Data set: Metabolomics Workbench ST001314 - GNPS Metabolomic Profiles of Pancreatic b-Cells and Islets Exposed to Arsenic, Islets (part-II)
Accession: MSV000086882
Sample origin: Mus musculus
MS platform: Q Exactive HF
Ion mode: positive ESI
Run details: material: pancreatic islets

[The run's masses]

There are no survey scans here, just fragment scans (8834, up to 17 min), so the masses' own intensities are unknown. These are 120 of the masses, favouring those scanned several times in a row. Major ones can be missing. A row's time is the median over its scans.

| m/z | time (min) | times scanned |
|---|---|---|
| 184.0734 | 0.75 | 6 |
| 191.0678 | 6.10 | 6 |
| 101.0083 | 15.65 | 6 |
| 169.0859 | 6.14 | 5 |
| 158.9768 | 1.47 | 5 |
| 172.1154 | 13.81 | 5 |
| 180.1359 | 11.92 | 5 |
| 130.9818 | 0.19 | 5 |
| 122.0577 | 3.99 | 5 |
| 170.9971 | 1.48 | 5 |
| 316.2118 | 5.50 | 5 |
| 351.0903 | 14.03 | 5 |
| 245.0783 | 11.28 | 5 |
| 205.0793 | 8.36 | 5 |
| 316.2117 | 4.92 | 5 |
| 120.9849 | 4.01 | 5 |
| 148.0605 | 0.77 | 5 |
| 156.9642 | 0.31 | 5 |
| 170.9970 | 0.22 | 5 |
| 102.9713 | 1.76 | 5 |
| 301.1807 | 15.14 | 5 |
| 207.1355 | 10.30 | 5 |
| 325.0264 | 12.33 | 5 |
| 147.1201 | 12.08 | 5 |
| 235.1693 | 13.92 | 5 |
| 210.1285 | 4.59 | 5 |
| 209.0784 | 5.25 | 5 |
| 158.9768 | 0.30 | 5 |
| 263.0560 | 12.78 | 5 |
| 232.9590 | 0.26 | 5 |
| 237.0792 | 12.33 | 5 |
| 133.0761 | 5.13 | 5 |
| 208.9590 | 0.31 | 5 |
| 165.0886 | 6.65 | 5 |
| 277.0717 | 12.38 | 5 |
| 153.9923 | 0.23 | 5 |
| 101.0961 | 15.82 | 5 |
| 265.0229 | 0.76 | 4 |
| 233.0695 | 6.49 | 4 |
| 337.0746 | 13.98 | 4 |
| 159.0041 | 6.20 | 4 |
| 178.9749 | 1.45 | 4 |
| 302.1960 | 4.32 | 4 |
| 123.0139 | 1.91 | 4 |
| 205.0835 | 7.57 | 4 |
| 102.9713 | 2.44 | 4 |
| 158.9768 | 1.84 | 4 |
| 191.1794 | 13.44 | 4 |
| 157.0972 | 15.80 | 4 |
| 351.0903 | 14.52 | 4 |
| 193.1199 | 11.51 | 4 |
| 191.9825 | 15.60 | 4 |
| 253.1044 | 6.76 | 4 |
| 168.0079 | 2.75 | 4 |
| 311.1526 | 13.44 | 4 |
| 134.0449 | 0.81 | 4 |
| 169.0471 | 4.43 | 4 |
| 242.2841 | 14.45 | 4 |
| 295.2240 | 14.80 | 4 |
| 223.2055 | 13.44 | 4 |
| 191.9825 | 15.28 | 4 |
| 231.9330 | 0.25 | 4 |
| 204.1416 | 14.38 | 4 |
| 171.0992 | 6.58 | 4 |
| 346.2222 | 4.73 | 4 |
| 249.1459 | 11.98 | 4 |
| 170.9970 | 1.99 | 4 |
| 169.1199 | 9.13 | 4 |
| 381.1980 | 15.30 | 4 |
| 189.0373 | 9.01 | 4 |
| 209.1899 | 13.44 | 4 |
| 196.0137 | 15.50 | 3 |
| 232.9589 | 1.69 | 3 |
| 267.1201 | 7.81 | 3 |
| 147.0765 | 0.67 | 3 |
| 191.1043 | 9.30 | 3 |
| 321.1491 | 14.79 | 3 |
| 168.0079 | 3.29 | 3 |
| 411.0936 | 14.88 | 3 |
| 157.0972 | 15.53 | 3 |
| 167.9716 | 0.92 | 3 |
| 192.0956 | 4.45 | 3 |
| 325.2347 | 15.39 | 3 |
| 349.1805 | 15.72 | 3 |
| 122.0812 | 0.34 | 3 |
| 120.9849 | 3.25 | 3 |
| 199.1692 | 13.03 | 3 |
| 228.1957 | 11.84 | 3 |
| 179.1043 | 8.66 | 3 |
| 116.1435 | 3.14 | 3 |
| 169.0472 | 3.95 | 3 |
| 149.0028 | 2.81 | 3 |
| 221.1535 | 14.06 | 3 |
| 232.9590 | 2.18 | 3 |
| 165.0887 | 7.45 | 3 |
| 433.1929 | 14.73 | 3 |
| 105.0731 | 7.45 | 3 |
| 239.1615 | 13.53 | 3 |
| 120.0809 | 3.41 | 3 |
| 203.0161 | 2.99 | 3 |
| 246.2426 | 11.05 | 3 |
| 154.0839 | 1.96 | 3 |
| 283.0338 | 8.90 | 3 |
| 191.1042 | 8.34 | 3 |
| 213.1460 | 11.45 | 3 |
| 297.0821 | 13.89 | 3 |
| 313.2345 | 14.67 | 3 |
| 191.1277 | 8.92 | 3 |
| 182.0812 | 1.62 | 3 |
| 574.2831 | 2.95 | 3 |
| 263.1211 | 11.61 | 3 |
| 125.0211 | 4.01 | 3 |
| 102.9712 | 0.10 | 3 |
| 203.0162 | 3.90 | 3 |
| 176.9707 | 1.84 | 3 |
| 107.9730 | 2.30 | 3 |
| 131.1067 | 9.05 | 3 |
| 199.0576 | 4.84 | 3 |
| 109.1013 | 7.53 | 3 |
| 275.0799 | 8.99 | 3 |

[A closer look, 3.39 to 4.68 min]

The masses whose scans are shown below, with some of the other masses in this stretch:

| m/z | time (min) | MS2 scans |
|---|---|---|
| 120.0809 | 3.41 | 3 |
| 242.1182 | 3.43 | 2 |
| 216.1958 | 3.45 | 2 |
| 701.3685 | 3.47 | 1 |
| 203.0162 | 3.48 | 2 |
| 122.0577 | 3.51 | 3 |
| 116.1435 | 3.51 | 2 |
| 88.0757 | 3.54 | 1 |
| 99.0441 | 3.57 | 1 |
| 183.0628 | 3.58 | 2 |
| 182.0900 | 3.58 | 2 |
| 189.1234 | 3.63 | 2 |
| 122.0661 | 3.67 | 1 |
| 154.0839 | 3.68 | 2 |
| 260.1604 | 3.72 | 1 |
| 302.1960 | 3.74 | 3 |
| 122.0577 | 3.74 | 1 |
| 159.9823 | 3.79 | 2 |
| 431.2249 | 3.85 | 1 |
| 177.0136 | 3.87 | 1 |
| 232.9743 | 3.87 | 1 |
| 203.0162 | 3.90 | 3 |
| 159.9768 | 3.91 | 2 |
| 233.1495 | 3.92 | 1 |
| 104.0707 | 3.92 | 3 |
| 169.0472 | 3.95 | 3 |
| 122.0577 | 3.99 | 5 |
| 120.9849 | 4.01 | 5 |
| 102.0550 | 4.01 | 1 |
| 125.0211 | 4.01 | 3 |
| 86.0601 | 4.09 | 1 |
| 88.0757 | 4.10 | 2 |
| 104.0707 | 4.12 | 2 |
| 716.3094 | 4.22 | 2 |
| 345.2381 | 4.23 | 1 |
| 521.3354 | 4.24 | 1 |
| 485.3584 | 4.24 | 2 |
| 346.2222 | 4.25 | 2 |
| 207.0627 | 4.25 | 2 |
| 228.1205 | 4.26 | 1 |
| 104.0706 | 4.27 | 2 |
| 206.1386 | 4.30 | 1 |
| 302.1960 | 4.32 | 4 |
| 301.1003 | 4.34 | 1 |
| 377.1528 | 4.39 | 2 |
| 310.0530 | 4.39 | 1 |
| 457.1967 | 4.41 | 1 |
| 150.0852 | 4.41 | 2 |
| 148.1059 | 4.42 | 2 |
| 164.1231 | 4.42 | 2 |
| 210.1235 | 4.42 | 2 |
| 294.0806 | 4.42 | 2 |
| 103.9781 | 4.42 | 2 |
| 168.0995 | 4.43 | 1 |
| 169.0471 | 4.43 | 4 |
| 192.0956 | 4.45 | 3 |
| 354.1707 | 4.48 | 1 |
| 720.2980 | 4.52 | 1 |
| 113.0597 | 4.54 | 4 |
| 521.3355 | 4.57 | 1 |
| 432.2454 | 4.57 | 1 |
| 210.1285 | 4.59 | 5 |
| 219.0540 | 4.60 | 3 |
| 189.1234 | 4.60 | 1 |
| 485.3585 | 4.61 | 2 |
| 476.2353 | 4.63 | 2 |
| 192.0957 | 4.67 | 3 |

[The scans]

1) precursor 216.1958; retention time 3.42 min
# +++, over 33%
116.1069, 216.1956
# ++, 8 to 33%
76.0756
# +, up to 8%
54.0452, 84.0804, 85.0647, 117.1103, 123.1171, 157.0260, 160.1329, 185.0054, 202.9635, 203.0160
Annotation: Ion C12H26NO2+, likely [M+H]+ of C12H25NO2; structure open.
Fragment ions:
- 76.0756 = C3H10NO+
- 85.0647 = C5H9O+
- 116.1069 = C6H14NO+
- 123.1171 = C9H15+
- 216.1956 = C12H26NO2+ precursor

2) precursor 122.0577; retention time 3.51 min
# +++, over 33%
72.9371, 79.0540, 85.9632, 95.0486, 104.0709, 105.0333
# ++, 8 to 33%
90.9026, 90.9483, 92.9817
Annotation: The ion is C7H8NO+.
Fragment ions:
- 79.0540 = C6H7+ (HNCO lost)
- 95.0486 = C6H7O+ (HCN lost)
- 105.0333 = C7H5O+ (NH3 lost)

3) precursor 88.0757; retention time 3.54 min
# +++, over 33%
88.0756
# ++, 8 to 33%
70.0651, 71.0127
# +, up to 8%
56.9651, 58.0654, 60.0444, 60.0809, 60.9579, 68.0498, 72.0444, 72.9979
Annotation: Ion C4H10NO+, likely [M+H]+ of C4H9NO; structure open.
Ranked candidates for C4H9NO [M+H]+:
- Dimethylacetamide, CC(=O)N(C)C 31%
- Isobutyramide, CC(C)C(N)=O 6%
- not listed 63%
Fragment ions:
- 58.0654 = C3H8N+ (CH2O lost)
- 60.0444 = C2H6NO+ (C2H4 lost)
- 60.0809 = C3H10N+ (CO lost)
- 70.0651 = C4H8N+ (H2O lost)
- 72.0444 = C3H6NO+ (CH4 lost)
- 88.0756 = C4H10NO+ precursor

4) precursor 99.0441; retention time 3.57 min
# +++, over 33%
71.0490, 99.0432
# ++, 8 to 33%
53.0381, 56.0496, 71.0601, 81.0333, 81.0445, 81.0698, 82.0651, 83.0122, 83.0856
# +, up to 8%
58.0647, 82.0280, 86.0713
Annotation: Ion C5H7O2+, likely [M+H]+ of C5H6O2; structure open.

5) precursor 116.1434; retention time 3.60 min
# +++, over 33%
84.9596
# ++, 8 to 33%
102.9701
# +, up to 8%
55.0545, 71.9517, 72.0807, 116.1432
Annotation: Ion formula probably C7H18N+. This spectrum alone may not be enough to confirm it. Much of the strong signal is not assigned to this ion.

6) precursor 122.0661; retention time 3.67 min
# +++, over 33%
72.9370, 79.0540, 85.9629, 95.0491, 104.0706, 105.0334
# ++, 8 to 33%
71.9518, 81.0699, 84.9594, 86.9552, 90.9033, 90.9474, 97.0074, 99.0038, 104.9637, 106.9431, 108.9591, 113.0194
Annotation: Unknown.

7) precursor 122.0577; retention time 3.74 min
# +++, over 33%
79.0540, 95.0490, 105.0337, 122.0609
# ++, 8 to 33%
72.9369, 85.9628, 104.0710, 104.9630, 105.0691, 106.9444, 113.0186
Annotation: The ion is C7H8NO+.
Fragment ions:
- 79.0540 = C6H7+ (HNCO lost)
- 95.0490 = C6H7O+ (HCN lost)
- 105.0337 = C7H5O+ (NH3 lost)
- 122.0609 = C7H8NO+ precursor

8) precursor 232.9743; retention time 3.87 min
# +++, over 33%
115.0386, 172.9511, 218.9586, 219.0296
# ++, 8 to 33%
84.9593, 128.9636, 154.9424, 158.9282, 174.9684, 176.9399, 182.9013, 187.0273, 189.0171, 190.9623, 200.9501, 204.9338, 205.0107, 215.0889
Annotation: Reads as inorganic or metal-containing ion.

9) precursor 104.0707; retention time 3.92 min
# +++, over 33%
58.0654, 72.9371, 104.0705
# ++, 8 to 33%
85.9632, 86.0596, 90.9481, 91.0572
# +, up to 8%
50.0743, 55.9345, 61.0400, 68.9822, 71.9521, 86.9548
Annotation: Ion C4H10NO2+, likely [M+H]+ of C4H9NO2; structure open.
Ranked candidates for C4H9NO2 [M+H]+:
- 2-aminobutyric acid, CCC(N)C(=O)O 50%
- Dimethylglycine, CN(C)CC(=O)O 5%
- not listed 45%
Fragment ions:
- 58.0654 = C3H8N+ (CH2O2 lost)
- 86.0596 = C4H8NO+ (H2O lost)
- 104.0705 = C4H10NO2+ precursor

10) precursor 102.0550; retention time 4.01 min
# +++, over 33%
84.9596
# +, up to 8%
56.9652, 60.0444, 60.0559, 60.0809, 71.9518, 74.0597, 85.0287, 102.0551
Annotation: The ion is C4H8NO2+. Much of the strong signal is not assigned to this ion.

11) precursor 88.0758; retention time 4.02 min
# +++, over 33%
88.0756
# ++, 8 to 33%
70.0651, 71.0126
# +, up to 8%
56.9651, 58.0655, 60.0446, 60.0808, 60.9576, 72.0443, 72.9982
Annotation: Ion C4H10NO+, likely [M+H]+ of C4H9NO; structure open.
Ranked candidates for C4H9NO [M+H]+:
- Dimethylacetamide, CC(=O)N(C)C 31%
- Isobutyramide, CC(C)C(N)=O 6%
- not listed 63%
Fragment ions:
- 58.0655 = C3H8N+ (CH2O lost)
- 60.0446 = C2H6NO+ (C2H4 lost)
- 60.0808 = C3H10N+ (CO lost)
- 70.0651 = C4H8N+ (H2O lost)
- 72.0443 = C3H6NO+ (CH4 lost)
- 88.0756 = C4H10NO+ precursor

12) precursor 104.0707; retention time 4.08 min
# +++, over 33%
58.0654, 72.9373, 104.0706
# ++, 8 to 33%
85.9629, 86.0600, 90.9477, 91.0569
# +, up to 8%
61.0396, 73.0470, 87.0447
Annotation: Ion C4H10NO2+, likely [M+H]+ of C4H9NO2; structure open.
Ranked candidates for C4H9NO2 [M+H]+:
- 2-aminobutyric acid, CCC(N)C(=O)O 49%
- Dimethylglycine, CN(C)CC(=O)O 5%
- not listed 46%
Fragment ions:
- 58.0654 = C3H8N+ (CH2O2 lost)
- 86.0600 = C4H8NO+ (H2O lost)
- 87.0447 = C4H7O2+ (NH3 lost)
- 104.0706 = C4H10NO2+ precursor

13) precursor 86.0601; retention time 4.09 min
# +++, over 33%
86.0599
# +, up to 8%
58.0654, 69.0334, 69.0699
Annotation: Ion C4H8NO+, likely [M+H]+ of C4H7NO; structure open.
Ranked candidates for C4H7NO [M+H]+:
- 2-Pyrrolidinone, OC1=NCCC1 14%
- not listed 86%
Fragment ions:
- 58.0654 = C3H8N+ (CO lost)
- 69.0334 = C4H5O+ (NH3 lost)
- 86.0599 = C4H8NO+ precursor

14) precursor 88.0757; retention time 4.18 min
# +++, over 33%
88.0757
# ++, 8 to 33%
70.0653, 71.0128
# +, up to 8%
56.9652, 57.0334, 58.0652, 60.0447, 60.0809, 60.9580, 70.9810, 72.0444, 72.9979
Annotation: Ion C4H10NO+, likely [M+H]+ of C4H9NO; structure open.
Ranked candidates for C4H9NO [M+H]+:
- Dimethylacetamide, CC(=O)N(C)C 31%
- Isobutyramide, CC(C)C(N)=O 6%
- not listed 63%
Fragment ions:
- 57.0334 = C3H5O+ (CH5N lost)
- 58.0652 = C3H8N+ (CH2O lost)
- 60.0447 = C2H6NO+ (C2H4 lost)
- 60.0809 = C3H10N+ (CO lost)
- 70.0653 = C4H8N+ (H2O lost)
- 72.0444 = C3H6NO+ (CH4 lost)
- 88.0757 = C4H10NO+ precursor

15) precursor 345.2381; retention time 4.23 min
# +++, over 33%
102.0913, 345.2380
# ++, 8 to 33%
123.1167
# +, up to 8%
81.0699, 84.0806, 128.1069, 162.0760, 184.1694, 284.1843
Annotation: Ion C17H33N2O5+, likely [M+H]+ of C17H32N2O5; structure open.
Ranked candidates for C17H32N2O5 [M+H]+:
- CC1(C)CC(OC(=O)CCC(=O)OCCN)CC(C)(C)N1CCO (in silico) 15%
- not listed 85%
Fragment ions:
- 81.0699 = C6H9+
- 102.0913 = C5H12NO+
- 123.1167 = C9H15+
- 128.1069 = C7H14NO+
- 162.0760 = C6H12NO4+
- 184.1694 = C11H22NO+
- 345.2380 = C17H33N2O5+ precursor

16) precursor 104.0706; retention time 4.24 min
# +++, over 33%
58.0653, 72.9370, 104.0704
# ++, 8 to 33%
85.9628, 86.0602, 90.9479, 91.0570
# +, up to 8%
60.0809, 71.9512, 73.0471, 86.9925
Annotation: Ion C4H10NO2+, likely [M+H]+ of C4H9NO2; structure open.
Ranked candidates for C4H9NO2 [M+H]+:
- 2-aminobutyric acid, CCC(N)C(=O)O 50%
- Dimethylglycine, CN(C)CC(=O)O 5%
- not listed 45%
Fragment ions:
- 58.0653 = C3H8N+ (CH2O2 lost)
- 60.0809 = C3H10N+ (CO2 lost)
- 86.0602 = C4H8NO+ (H2O lost)
- 104.0704 = C4H10NO2+ precursor

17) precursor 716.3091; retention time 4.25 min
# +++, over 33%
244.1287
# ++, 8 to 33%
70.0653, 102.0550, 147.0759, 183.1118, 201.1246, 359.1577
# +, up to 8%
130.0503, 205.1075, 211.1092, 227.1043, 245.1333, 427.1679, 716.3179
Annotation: Ion C29H46N7O14+, likely [M+H]+ of C29H45N7O14; structure open.
Fragment ions:
- 70.0653 = C4H8N+
- 102.0550 = C4H8NO2+
- 130.0503 = C5H8NO3+
- 147.0759 = C5H11N2O3+
- 183.1118 = C9H15N2O2+
- 227.1043 = C11H11N6+
- 244.1287 = C10H18N3O4+

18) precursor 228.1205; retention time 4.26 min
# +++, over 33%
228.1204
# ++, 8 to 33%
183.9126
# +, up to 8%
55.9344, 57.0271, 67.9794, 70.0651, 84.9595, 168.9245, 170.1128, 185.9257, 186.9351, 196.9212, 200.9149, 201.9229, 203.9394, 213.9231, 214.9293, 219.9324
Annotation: The ion is C9H19NNaO4+. This ion alone may not settle the call.

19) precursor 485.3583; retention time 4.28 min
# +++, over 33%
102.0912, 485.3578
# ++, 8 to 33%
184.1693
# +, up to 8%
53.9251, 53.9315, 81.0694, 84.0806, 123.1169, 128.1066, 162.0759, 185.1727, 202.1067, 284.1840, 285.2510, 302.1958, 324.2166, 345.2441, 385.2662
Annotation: Ion C26H49N2O6+, likely [M+H]+ of C26H48N2O6; structure open.
Ranked candidates for C26H48N2O6 [M+H]+:
- CC1(C)CC(OC(=O)CCC(=O)OC2CC(C)(C)N(CCO)C(C)(C)C2)CC(C)(C)N1CCO 49%
- CCON1C(C)(C)CC(OC(=O)CCC(=O)OC2CC(C)(C)N(OCC)C(C)(C)C2)CC1(C)C 5%
- not listed 46%
Fragment ions:
- 84.0806 = C5H10N+
- 102.0912 = C5H12NO+
- 123.1169 = C9H15+
- 128.1066 = C7H14NO+
- 184.1693 = C11H22NO+
- 202.1067 = C9H16NO4+
- 302.1958 = C15H28NO5+
- 485.3578 = C26H49N2O6+ precursor

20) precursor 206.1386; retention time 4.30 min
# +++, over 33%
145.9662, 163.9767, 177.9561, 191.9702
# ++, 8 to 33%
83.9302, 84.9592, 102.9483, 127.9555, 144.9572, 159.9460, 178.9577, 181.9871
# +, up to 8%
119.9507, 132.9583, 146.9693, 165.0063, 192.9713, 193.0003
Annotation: Ion C9H20NO4+, likely [M+NH4]+ of C9H16O4; structure open. Much of the strong signal is not assigned to this ion.

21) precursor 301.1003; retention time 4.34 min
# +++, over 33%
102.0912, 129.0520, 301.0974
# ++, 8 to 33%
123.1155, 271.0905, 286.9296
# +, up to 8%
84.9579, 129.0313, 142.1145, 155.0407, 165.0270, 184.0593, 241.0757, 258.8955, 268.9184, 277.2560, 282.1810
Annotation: Mass differences fit CH2O to 271.0905.

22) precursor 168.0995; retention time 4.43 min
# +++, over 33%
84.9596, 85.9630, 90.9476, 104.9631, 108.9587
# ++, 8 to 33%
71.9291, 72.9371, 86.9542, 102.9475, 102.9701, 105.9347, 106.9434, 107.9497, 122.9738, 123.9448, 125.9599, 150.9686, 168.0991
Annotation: Ion formula probably C7H15NNaO2+. This ion alone may not settle the call. Much of the strong signal is not assigned to this ion.

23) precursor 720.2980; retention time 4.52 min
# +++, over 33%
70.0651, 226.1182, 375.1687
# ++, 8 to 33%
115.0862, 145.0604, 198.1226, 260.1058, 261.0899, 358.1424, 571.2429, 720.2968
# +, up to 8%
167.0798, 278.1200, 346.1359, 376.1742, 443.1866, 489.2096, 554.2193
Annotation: Ion C27H46N9O12S+, likely [M+H]+ of C27H45N9O12S; structure open. Likely class: Polypeptides.
Fragment ions:
- 70.0651 = C4H8N+
- 115.0862 = C5H11N2O+
- 145.0604 = C5H9N2O3+
- 198.1226 = C9H16N3O2+
- 720.2968 = C27H46N9O12S+ precursor

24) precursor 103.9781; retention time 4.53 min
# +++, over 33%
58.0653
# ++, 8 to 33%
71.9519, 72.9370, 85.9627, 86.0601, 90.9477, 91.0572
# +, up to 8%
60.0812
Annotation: Mass differences fit CH5N to 72.9370.

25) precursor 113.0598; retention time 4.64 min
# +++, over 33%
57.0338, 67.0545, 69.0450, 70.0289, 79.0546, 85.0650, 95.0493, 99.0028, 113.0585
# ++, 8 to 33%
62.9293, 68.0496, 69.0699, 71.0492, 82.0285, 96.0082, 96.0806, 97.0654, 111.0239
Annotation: The ion is C6H9O2+.
Fragment ions:
- 57.0338 = C3H5O+ (C3H4O lost)
- 67.0545 = C5H7+ (CH2O2 lost)
- 69.0699 = C5H9+ (CO2 lost)
- 71.0492 = C4H7O+ (C2H2O lost)
- 85.0650 = C5H9O+ (CO lost)
- 95.0493 = C6H7O+ (H2O lost)
- 113.0585 = C6H9O2+ precursor

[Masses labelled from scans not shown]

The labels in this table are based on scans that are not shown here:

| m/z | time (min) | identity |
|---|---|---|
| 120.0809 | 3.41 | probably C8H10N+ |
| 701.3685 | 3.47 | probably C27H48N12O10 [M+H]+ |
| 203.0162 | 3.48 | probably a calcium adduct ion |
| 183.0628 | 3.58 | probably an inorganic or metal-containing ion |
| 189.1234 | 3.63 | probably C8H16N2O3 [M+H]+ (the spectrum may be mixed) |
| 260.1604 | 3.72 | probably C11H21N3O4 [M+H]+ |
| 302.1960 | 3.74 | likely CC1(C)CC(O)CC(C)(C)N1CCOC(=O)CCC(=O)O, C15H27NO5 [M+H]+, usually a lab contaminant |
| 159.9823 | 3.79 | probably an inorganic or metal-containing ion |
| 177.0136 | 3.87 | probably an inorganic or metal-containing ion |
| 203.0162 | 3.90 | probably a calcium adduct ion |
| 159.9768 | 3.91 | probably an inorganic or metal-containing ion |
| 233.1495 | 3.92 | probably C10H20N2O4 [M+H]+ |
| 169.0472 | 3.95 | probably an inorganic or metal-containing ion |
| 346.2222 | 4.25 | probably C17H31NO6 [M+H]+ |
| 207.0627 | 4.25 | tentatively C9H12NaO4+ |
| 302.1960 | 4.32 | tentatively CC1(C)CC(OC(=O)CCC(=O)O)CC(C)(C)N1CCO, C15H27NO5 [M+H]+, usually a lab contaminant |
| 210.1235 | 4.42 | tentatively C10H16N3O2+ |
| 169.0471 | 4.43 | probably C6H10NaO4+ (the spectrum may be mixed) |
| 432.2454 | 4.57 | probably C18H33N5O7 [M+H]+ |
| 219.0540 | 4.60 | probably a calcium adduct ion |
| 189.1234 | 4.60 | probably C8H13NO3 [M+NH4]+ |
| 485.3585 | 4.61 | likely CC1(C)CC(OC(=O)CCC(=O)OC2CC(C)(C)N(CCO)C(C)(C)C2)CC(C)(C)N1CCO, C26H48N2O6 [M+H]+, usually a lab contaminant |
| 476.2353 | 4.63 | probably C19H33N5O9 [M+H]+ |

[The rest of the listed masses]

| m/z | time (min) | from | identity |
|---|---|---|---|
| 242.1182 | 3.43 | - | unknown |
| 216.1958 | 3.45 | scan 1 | probably C12H25NO2 [M+H]+ |
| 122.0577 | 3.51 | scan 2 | C7H8NO+ |
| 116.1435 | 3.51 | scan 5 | tentatively C7H18N+ (the spectrum may be mixed) |
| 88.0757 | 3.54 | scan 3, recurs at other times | probably C4H9NO [M+H]+ (perhaps background, or a peak's tail) |
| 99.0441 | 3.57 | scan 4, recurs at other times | probably C5H6O2 [M+H]+ (perhaps background, or a peak's tail) |
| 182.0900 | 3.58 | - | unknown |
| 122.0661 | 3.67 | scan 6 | unknown |
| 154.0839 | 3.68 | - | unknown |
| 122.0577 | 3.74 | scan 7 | C7H8NO+ |
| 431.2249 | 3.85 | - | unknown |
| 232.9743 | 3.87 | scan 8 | probably an inorganic or metal-containing ion |
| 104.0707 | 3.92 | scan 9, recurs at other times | probably C4H9NO2 [M+H]+ (perhaps background, or a peak's tail) |
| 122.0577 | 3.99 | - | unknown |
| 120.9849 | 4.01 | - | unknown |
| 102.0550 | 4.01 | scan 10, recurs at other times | probably C4H8NO2+ (the spectrum may be mixed) (perhaps background, or a peak's tail) |
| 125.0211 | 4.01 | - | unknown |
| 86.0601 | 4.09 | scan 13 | probably C4H7NO [M+H]+ |
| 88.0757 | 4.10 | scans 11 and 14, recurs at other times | probably C4H9NO [M+H]+ (perhaps background, or a peak's tail) |
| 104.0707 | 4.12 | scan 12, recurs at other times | probably C4H9NO2 [M+H]+ (perhaps background, or a peak's tail) |
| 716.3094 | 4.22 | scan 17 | probably C29H45N7O14 [M+H]+ |
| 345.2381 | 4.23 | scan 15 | probably C17H32N2O5 [M+H]+ |
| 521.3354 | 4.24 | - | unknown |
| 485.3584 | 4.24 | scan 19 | probably C26H48N2O6 [M+H]+ |
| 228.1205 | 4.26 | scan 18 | probably C9H19NNaO4+ |
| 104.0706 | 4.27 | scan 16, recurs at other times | probably C4H9NO2 [M+H]+ (perhaps background, or a peak's tail) |
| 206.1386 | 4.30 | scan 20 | probably C9H16O4 [M+NH4]+ (the spectrum may be mixed) |
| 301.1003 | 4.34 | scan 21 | unknown |
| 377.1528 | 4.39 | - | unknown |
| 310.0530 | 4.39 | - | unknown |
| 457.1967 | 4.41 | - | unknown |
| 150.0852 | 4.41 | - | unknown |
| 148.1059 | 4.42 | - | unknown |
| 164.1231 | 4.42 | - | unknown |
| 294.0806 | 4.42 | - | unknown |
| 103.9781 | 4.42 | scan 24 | unknown |
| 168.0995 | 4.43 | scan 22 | tentatively C7H15NNaO2+ (the spectrum may be mixed) |
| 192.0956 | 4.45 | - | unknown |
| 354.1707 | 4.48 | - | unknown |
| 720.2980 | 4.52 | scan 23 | probably C27H45N9O12S [M+H]+ |
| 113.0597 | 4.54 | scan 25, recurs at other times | C6H9O2+ (perhaps background, or a peak's tail) |
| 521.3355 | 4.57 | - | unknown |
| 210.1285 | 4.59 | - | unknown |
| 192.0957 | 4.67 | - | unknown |